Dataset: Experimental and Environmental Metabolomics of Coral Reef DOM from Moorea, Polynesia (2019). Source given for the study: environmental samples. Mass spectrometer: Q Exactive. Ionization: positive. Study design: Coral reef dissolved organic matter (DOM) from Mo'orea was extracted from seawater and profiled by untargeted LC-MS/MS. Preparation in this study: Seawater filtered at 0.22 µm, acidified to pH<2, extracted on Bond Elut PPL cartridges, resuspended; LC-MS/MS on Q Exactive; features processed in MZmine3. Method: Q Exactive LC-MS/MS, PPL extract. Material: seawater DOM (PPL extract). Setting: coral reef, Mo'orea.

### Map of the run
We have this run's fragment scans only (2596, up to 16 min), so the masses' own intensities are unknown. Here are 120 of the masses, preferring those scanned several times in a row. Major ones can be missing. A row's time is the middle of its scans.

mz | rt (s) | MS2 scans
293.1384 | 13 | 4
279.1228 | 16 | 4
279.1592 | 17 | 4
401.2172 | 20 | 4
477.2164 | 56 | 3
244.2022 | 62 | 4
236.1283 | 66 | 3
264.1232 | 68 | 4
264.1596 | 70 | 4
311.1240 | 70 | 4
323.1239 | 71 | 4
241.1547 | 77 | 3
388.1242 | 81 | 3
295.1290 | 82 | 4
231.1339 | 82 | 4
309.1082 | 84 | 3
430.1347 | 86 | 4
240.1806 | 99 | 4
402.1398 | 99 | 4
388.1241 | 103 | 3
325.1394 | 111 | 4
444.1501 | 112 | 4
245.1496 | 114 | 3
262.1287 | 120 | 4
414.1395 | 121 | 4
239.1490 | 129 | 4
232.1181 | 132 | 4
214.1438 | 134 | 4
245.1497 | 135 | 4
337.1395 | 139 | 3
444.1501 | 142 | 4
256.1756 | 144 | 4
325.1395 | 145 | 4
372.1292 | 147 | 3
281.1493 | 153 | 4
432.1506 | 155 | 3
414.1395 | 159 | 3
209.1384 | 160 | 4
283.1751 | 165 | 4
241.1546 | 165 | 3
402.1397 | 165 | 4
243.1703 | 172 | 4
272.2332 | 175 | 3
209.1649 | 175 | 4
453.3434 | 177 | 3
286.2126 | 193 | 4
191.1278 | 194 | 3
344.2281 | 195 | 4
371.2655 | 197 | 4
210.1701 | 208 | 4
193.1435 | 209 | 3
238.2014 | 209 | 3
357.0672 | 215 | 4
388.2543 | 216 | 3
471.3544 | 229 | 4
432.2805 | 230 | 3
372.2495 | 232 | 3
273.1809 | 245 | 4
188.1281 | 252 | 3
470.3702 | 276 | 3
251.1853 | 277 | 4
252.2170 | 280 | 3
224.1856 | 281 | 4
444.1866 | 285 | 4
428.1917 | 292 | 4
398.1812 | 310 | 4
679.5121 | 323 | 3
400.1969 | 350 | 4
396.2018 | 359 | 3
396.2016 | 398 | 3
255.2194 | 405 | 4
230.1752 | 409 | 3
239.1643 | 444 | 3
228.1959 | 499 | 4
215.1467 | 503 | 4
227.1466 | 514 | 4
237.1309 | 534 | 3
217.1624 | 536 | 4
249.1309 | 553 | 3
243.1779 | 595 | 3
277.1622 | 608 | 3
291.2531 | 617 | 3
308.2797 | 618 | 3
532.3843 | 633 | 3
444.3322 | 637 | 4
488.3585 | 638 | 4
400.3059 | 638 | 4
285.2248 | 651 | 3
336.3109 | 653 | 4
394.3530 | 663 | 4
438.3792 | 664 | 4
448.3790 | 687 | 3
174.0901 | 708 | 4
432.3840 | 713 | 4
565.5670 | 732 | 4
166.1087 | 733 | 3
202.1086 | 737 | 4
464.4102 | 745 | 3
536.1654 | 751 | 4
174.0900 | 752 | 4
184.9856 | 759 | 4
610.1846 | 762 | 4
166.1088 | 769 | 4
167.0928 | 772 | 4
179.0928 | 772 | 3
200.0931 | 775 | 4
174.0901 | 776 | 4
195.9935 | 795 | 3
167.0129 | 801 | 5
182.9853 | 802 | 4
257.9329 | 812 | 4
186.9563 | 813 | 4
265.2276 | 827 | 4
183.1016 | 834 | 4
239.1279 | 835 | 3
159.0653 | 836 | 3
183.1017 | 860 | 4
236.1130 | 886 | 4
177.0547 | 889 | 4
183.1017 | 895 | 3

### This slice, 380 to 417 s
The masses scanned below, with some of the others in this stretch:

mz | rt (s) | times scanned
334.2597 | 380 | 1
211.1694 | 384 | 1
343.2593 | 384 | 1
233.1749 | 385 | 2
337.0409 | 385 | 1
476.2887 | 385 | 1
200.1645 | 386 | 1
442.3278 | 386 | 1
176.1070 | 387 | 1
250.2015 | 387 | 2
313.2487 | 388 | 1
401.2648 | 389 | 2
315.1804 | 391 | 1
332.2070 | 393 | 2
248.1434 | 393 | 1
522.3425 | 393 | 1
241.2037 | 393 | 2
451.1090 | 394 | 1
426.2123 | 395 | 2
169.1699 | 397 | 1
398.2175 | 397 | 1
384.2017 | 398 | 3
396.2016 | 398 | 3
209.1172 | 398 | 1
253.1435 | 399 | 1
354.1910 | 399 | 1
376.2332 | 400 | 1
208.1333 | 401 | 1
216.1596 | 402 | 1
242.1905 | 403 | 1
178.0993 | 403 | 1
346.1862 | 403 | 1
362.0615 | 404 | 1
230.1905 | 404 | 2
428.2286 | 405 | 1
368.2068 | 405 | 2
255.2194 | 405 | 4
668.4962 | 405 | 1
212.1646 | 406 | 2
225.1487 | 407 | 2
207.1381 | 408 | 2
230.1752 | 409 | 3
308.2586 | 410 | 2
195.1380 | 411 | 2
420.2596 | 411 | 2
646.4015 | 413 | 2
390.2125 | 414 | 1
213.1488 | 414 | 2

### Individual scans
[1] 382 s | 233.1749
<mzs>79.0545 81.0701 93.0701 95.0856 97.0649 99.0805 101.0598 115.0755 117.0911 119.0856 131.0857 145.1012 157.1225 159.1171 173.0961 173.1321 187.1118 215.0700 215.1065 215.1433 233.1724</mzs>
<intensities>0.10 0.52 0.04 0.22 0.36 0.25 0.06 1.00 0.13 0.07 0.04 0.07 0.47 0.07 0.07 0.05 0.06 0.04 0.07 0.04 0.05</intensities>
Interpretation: Likely formula C12H24O4 ([M+H]+, ion C12H25O4+). Confidence 0.70.
Assigned peaks: 233.1724: precursor; 157.1225: C9H17O2+ loss of C3H8O2; 145.1012: C11H13+; 131.0857: C10H11+; 119.0856: C9H11+; 117.0911: C6H13O2+; 115.0755: C6H11O2+; 101.0598: C5H9O2+; 99.0805: C6H11O+; 97.0649: C6H9O+; 95.0856: C7H11+; 93.0701: C7H9+; 81.0701: C6H9+; 79.0545: C6H7+

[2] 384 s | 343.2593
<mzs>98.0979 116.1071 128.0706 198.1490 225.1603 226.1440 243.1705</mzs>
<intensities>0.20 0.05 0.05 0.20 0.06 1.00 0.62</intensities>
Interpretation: Ion formula probably C18H35N2O4+. Confidence 0.85.
Assigned peaks: 243.1705: C12H23N2O3+; 226.1440: C12H20NO3+; 225.1603: C12H21N2O2+; 198.1490: C11H20NO2+; 128.0706: C6H10NO2+; 116.1071: C6H14NO+

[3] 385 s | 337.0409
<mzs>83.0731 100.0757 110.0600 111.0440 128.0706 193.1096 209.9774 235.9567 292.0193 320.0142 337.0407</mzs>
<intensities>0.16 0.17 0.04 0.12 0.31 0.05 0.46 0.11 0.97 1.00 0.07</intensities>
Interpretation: Mass differences fit NH3 to 320.0142, CH3NO to 292.0193. Candidate ion formulas, none certain: C8H15N2NaO9P+, score 0.59; C15H14ClN2O3S+, score 0.37. Top candidate: [M+Na]+ of C8H15N2O9P. If C8H15N2NaO9P+: assigned product ions: 320.0142 C8H12NNaO9P+, 292.0193 C7H12NNaO8P+, 235.9567 C3H4NNaO8P+, 209.9774 C2H6NNaO7P+, 128.0706 C6H10NO2+, 111.0440 C6H7O2+, 110.0600 C6H8NO+, 100.0757 C5H10NO+. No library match.

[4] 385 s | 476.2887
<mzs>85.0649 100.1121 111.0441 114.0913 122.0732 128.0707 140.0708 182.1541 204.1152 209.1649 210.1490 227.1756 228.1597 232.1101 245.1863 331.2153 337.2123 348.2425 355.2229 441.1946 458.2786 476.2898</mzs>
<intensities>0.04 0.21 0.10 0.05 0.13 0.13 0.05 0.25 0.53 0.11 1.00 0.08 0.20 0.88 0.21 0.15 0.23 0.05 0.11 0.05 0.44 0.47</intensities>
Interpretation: Mass differences fit H2O to 458.2786. By mass alone: 140.0708 C7H10NO2+, 128.0707 C6H10NO2+, 111.0441 C6H7O2+, 100.1121 C6H14N+. Candidate ion formulas, none certain: C27H39N3NaO3+, score 0.22. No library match.

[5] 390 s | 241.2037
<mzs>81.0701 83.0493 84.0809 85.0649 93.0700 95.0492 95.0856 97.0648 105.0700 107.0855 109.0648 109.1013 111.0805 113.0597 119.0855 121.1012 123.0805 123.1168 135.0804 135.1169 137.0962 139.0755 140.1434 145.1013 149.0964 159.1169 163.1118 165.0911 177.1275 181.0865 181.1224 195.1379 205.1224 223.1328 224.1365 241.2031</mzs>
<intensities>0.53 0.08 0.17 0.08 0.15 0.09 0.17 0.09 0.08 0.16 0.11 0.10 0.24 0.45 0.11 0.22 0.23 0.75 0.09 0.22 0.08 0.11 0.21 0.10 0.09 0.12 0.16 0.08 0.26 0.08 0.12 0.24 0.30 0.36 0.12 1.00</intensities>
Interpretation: By mass alone: 140.1434 C9H18N+, 84.0809 C5H10N+. Formula: undetermined. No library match.

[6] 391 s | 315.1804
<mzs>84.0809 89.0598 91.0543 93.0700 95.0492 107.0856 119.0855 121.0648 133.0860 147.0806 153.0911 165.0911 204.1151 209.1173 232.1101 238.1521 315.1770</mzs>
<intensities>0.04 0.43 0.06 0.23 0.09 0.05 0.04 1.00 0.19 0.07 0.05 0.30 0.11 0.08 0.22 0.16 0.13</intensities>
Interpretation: Tentatively 2-[2-[2-[2-(2-phenoxyethoxy)ethoxy]ethoxy]ethoxy]ethanol, OCCOCCOCCOCCOCCOc1ccccc1 or a related isomer (C16H26O6, [M+H]+). Confidence 0.51.
Structure candidates for C16H26O6 [M+H]+, most likely first: 2-[2-[2-[2-(2-phenoxyethoxy)ethoxy]ethoxy]ethoxy]ethanol, OCCOCCOCCOCCOCCOc1ccccc1, p=0.37; 2,5,8,11,14,17-hexaoxabicyclo[16.4.0]docosa-19,21-diene, C1=CC2OCCOCCOCCOCCOCCOC2C=C1, p=0.03; something else, p=0.60
Assigned peaks: 315.1770: precursor; 232.1101: C14H16O3+•; 209.1173: C12H17O3+; 204.1151: C13H16O2+•; 165.0911: C10H13O2+; 153.0911: C9H13O2+; 147.0806: C10H11O+; 133.0860: C6H13O3+; 121.0648: C8H9O+; 119.0855: C9H11+; 107.0856: C8H11+; 95.0492: C6H7O+; 93.0700: C7H9+; 91.0543: C7H7+; 89.0598: C4H9O2+

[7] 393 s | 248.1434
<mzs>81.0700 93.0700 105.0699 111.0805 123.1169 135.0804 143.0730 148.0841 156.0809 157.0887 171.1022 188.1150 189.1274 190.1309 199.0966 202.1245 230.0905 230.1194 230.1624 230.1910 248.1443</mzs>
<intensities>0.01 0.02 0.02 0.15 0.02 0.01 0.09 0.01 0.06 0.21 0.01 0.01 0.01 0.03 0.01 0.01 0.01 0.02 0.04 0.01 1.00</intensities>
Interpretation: Likely formula C18H17N ([M+H]+, ion C18H18N+). Confidence 0.81.
Assigned peaks: 248.1443: precursor; 157.0887: C11H11N+•; 156.0809: C11H10N+ loss of C7H8; 143.0730: C10H9N+•; 105.0699: C8H9+; 93.0700: C7H9+; 81.0700: C6H9+

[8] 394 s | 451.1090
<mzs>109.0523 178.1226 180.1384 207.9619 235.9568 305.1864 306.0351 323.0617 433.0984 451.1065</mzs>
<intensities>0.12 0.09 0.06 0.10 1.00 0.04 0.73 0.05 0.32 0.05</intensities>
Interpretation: Mass differences fit H2O to 433.0984. Candidate ion formulas, none certain: C21H24ClN2O5S+, score 0.44. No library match.

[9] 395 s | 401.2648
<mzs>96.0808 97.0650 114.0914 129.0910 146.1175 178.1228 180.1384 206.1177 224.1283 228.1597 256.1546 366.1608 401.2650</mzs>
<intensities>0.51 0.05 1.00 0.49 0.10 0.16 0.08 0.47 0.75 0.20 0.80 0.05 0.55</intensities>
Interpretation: Tentatively COC(=O)CCCCCNC(=O)CCCCC(=O)NCCCCCC(=O)OC (C20H36N2O6, [M+H]+). Confidence 0.63. Class: Fatty Acyls.
Structure candidates for C20H36N2O6 [M+H]+, most likely first: COC(=O)CCCCCNC(=O)CCCCC(=O)NCCCCCC(=O)OC, p=0.63; something else, p=0.37
Assigned peaks: 401.2650: precursor; 256.1546: C13H22NO4+; 228.1597: C12H22NO3+; 224.1283: C12H18NO3+; 206.1177: C12H16NO2+; 180.1384: C11H18NO+; 178.1228: C11H16NO+; 146.1175: C7H16NO2+; 129.0910: C7H13O2+; 114.0914: C6H12NO+; 97.0650: C6H9O+; 96.0808: C6H10N+

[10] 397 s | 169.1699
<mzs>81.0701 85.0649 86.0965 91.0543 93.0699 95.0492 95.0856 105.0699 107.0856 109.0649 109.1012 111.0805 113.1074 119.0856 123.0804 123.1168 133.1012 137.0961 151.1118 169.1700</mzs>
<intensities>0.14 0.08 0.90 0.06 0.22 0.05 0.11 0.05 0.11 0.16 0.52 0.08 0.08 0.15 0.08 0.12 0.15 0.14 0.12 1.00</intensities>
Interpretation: Likely formula C10H20N2 ([M+H]+, ion C10H21N2+). Confidence 0.82.
Assigned peaks: 169.1700: precursor; 123.1168: C9H15+ loss of CH6N2; 113.1074: C6H13N2+ loss of C4H8; 109.1012: C8H13+ loss of C2H8N2; 95.0856: C7H11+ loss of C3H10N2; 91.0543: C7H7+; 86.0965: C5H12N+ loss of C5H9N; 81.0701: C6H9+ loss of C4H12N2

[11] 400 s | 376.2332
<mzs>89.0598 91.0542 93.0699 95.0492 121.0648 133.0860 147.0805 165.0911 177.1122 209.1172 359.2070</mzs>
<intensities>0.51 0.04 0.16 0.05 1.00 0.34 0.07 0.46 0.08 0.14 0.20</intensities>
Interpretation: [M+NH4]+ of C18H30O7, probably OCCOCCOCCOCCOCCOCCOc1ccccc1. Confidence 0.78. Class: Phenol ethers.
Structure candidates for C18H30O7 [M+NH4]+, most likely first: OCCOCCOCCOCCOCCOCCOc1ccccc1, p=0.78; something else, p=0.22
Assigned peaks: 359.2070: C18H31O7+ loss of NH3; 177.1122: C8H17O4+ (piece *CCOCCOCCOCCO); 165.0911: C10H13O2+ (piece *CCOCCOc1ccccc1); 147.0805: C10H11O+; 133.0860: C6H13O3+ (piece *CCOCCOCCO); 121.0648: C8H9O+ (piece *CCOc1ccccc1); 95.0492: C6H7O+ (piece *Oc1ccccc1); 93.0699: C7H9+; 91.0542: C7H7+; 89.0598: C4H9O2+ (piece *CCOCCO)

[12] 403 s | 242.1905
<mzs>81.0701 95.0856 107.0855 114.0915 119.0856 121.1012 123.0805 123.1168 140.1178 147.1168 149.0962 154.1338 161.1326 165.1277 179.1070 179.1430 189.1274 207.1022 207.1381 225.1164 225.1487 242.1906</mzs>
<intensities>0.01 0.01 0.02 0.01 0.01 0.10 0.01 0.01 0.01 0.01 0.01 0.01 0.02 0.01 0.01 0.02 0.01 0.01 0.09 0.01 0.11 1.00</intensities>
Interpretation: By mass alone: 161.1326 C12H17+, 147.1168 C11H15+, 123.1168 C9H15+, 121.1012 C9H13+, 119.0856 C9H11+, 107.0855 C8H11+, 95.0856 C7H11+, 81.0701 C6H9+. Formula: undetermined. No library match.

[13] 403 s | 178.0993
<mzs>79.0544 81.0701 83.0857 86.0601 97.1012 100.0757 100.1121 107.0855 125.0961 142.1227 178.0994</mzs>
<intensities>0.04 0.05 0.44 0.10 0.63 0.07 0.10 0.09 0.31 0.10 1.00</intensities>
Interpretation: Tentatively 8-chlorooctanamide, NC(=O)CCCCCCCCl (C8H16ClNO, [M+H]+). Confidence 0.64. Class: Fatty Acyls.
Structure candidates for C8H16ClNO [M+H]+, most likely first: 8-chlorooctanamide, NC(=O)CCCCCCCCl, p=0.64; something else, p=0.36
Assigned peaks: 178.0994: precursor; 142.1227: C8H16NO+ loss of HCl; 100.1121: C6H14N+ loss of C2H3ClO; 100.0757: C5H10NO+ loss of C3H7Cl; 97.1012: C7H13+ loss of CH4ClNO; 86.0601: C4H8NO+ loss of C4H9Cl; 83.0857: C6H11+ loss of C2H6ClNO; 81.0701: C6H9+; 79.0544: C6H7+

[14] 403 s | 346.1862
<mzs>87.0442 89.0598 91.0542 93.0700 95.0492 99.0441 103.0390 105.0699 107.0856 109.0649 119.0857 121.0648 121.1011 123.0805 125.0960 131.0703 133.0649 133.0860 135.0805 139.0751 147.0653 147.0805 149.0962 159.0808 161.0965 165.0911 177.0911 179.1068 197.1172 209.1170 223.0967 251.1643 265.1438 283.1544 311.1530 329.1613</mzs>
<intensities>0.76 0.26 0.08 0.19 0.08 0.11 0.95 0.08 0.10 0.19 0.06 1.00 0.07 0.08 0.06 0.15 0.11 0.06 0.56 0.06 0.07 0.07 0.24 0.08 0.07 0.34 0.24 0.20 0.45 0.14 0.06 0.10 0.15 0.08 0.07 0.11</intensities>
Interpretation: Tentatively O=C(O)COCCOCCOCCOCCOc1ccccc1 or a related isomer (C16H24O7, [M+NH4]+). Confidence 0.50.
Structure candidates for C16H24O7 [M+NH4]+, most likely first: O=C(O)COCCOCCOCCOCCOc1ccccc1, p=0.22; something else, p=0.78
Assigned peaks: 283.1544: C15H23O5+ loss of CH5NO2; 265.1438: C15H21O4+; 251.1643: C15H23O3+ loss of CH5NO4; 209.1170: C12H17O3+; 197.1172: C11H17O3+; 179.1068: C11H15O2+; 177.0911: C11H13O2+; 165.0911: C10H13O2+; 161.0965: C11H13O+; 159.0808: C11H11O+; 149.0962: C10H13O+; 147.0805: C10H11O+; 147.0653: C6H11O4+; 139.0751: C8H11O2+; 135.0805: C9H11O+; 133.0860: C6H13O3+; 133.0649: C9H9O+; 131.0703: C6H11O3+; 125.0960: C8H13O+; 123.0805: C8H11O+; 121.1011: C9H13+; 121.0648: C8H9O+; 119.0857: C9H11+; 109.0649: C7H9O+; 107.0856: C8H11+; 105.0699: C8H9+; 103.0390: C4H7O3+; 99.0441: C5H7O2+; 95.0492: C6H7O+; 93.0700: C7H9+; 91.0542: C7H7+; 89.0598: C4H9O2+; 87.0442: C4H7O2+

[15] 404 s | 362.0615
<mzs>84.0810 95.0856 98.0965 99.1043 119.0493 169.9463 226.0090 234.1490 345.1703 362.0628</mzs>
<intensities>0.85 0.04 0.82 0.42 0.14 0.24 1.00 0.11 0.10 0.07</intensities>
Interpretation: By mass alone: 98.0965 C6H12N+, 84.0810 C5H10N+. Candidate ion formulas, none certain: C18H17ClNO3S+, score 0.29. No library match.

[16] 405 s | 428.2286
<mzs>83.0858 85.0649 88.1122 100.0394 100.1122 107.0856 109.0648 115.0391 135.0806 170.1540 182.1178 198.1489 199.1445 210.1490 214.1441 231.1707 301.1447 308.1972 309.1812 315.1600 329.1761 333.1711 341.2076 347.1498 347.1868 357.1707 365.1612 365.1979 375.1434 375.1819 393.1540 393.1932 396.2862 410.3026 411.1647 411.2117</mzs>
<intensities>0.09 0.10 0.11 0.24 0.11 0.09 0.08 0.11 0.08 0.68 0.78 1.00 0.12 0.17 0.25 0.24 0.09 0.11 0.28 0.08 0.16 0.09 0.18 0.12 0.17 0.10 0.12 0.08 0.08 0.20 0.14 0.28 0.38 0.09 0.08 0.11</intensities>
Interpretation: Composition C21H34NO8+; not identified further. A better scan would help confirm this. Confidence 0.97.
Assigned peaks: 357.1707: C21H25O5+; 347.1498: C19H23O6+; 315.1600: C19H23O4+; 214.1441: C11H20NO3+; 210.1490: C12H20NO2+; 198.1489: C11H20NO2+; 182.1178: C10H16NO2+; 170.1540: C10H20NO+; 135.0806: C9H11O+; 115.0391: C5H7O3+; 109.0648: C7H9O+; 107.0856: C8H11+; 85.0649: C5H9O+; 83.0858: C6H11+

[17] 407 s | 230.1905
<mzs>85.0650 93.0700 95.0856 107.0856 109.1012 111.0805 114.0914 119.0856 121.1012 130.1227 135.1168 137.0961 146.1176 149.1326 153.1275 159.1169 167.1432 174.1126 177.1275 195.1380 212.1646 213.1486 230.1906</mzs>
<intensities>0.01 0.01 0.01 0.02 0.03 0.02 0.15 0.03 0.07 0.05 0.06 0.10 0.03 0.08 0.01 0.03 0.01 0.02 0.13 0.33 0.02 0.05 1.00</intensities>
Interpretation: By mass alone: 159.1169 C12H15+, 149.1326 C11H17+, 135.1168 C10H15+, 121.1012 C9H13+, 119.0856 C9H11+, 109.1012 C8H13+, 107.0856 C8H11+. Formula: undetermined. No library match.

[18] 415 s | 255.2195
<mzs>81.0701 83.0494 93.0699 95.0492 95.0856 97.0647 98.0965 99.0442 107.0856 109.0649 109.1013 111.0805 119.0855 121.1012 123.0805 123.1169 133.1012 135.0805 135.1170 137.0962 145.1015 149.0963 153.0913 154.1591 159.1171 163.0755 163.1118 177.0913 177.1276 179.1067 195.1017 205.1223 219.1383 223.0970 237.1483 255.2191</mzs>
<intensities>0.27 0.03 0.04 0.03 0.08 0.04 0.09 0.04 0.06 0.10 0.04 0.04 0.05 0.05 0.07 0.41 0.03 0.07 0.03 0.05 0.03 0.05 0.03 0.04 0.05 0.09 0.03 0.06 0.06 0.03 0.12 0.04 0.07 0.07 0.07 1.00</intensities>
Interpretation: By mass alone: 154.1591 C10H20N+, 98.0965 C6H12N+. Formula: undetermined. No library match.

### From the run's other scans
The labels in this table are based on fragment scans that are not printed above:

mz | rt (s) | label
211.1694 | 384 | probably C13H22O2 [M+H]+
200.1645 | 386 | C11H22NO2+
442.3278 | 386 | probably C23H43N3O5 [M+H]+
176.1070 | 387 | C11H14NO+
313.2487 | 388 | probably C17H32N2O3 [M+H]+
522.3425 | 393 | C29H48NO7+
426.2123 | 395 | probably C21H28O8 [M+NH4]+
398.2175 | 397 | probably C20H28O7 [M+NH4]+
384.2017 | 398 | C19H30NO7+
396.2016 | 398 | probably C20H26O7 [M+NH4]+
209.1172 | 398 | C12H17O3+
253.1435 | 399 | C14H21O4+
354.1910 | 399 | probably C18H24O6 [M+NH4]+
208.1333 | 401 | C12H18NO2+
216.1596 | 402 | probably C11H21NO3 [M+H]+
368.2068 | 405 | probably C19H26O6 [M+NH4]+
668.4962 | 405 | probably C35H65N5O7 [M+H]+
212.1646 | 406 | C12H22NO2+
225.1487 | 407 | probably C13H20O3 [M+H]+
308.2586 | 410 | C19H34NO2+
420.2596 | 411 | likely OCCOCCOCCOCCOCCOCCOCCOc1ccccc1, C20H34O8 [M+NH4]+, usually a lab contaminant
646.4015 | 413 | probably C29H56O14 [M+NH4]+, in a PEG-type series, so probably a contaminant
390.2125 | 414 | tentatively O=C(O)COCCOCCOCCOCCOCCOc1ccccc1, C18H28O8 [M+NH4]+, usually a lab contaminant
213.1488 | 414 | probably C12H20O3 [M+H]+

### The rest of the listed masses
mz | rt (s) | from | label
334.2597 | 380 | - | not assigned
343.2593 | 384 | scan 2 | tentatively C18H35N2O4+
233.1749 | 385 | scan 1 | probably C12H24O4 [M+H]+
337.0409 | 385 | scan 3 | not assigned
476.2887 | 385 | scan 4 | not assigned
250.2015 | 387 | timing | probably [M+NH4]+ of the molecule that gives 233.1749 (C12H24O4)
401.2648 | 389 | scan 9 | tentatively COC(=O)CCCCCNC(=O)CCCCC(=O)NCCCCCC(=O)OC, C20H36N2O6 [M+H]+, usually a lab contaminant
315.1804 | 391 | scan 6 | tentatively 2-[2-[2-[2-(2-phenoxyethoxy)ethoxy]ethoxy]ethoxy]ethanol or an isomer, C16H26O6 [M+H]+, usually a lab contaminant
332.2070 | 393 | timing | probably [M+NH4]+ of the molecule that gives 315.1804 (C16H26O6), usually a lab contaminant
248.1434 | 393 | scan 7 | probably C18H17N [M+H]+
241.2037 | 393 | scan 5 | not assigned
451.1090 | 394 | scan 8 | not assigned
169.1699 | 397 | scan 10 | probably C10H20N2 [M+H]+
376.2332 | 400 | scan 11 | likely OCCOCCOCCOCCOCCOCCOc1ccccc1, C18H30O7 [M+NH4]+, usually a lab contaminant
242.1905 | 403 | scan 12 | not assigned
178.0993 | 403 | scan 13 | tentatively 8-chlorooctanamide, C8H16ClNO [M+H]+
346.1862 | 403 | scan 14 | tentatively O=C(O)COCCOCCOCCOCCOc1ccccc1 or an isomer, C16H24O7 [M+NH4]+, usually a lab contaminant
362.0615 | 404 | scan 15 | not assigned
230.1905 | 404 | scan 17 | not assigned
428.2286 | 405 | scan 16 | probably C21H34NO8+
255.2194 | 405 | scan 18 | not assigned
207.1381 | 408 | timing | probably [M+H-H2O]+ of the molecule that gives 225.1487 (C13H20O3)
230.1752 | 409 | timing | probably [M+NH4]+ of the molecule that gives 213.1488 (C12H20O3)
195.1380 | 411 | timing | probably [M+H-H2O]+ of the molecule that gives 213.1488 (C12H20O3)

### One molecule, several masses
- At 385 s, 2 masses probably come from one molecule, C12H24O4: 233.1749 [M+H]+ and 250.2015 [M+NH4]+.
- At 391 s, 2 masses probably come from one molecule, tentatively 2-[2-[2-[2-(2-phenoxyethoxy)ethoxy]ethoxy]ethoxy]ethanol or an isomer (C16H26O6), usually a lab contaminant: 315.1804 [M+H]+ and 332.2070 [M+NH4]+.
- At 407 s, 2 masses probably come from one molecule, C13H20O3: 225.1487 [M+H]+ and 207.1381 [M+H-H2O]+.
- At 414 s, 3 masses probably come from one molecule, C12H20O3: 213.1488 [M+H]+, 230.1752 [M+NH4]+ and 195.1380 [M+H-H2O]+.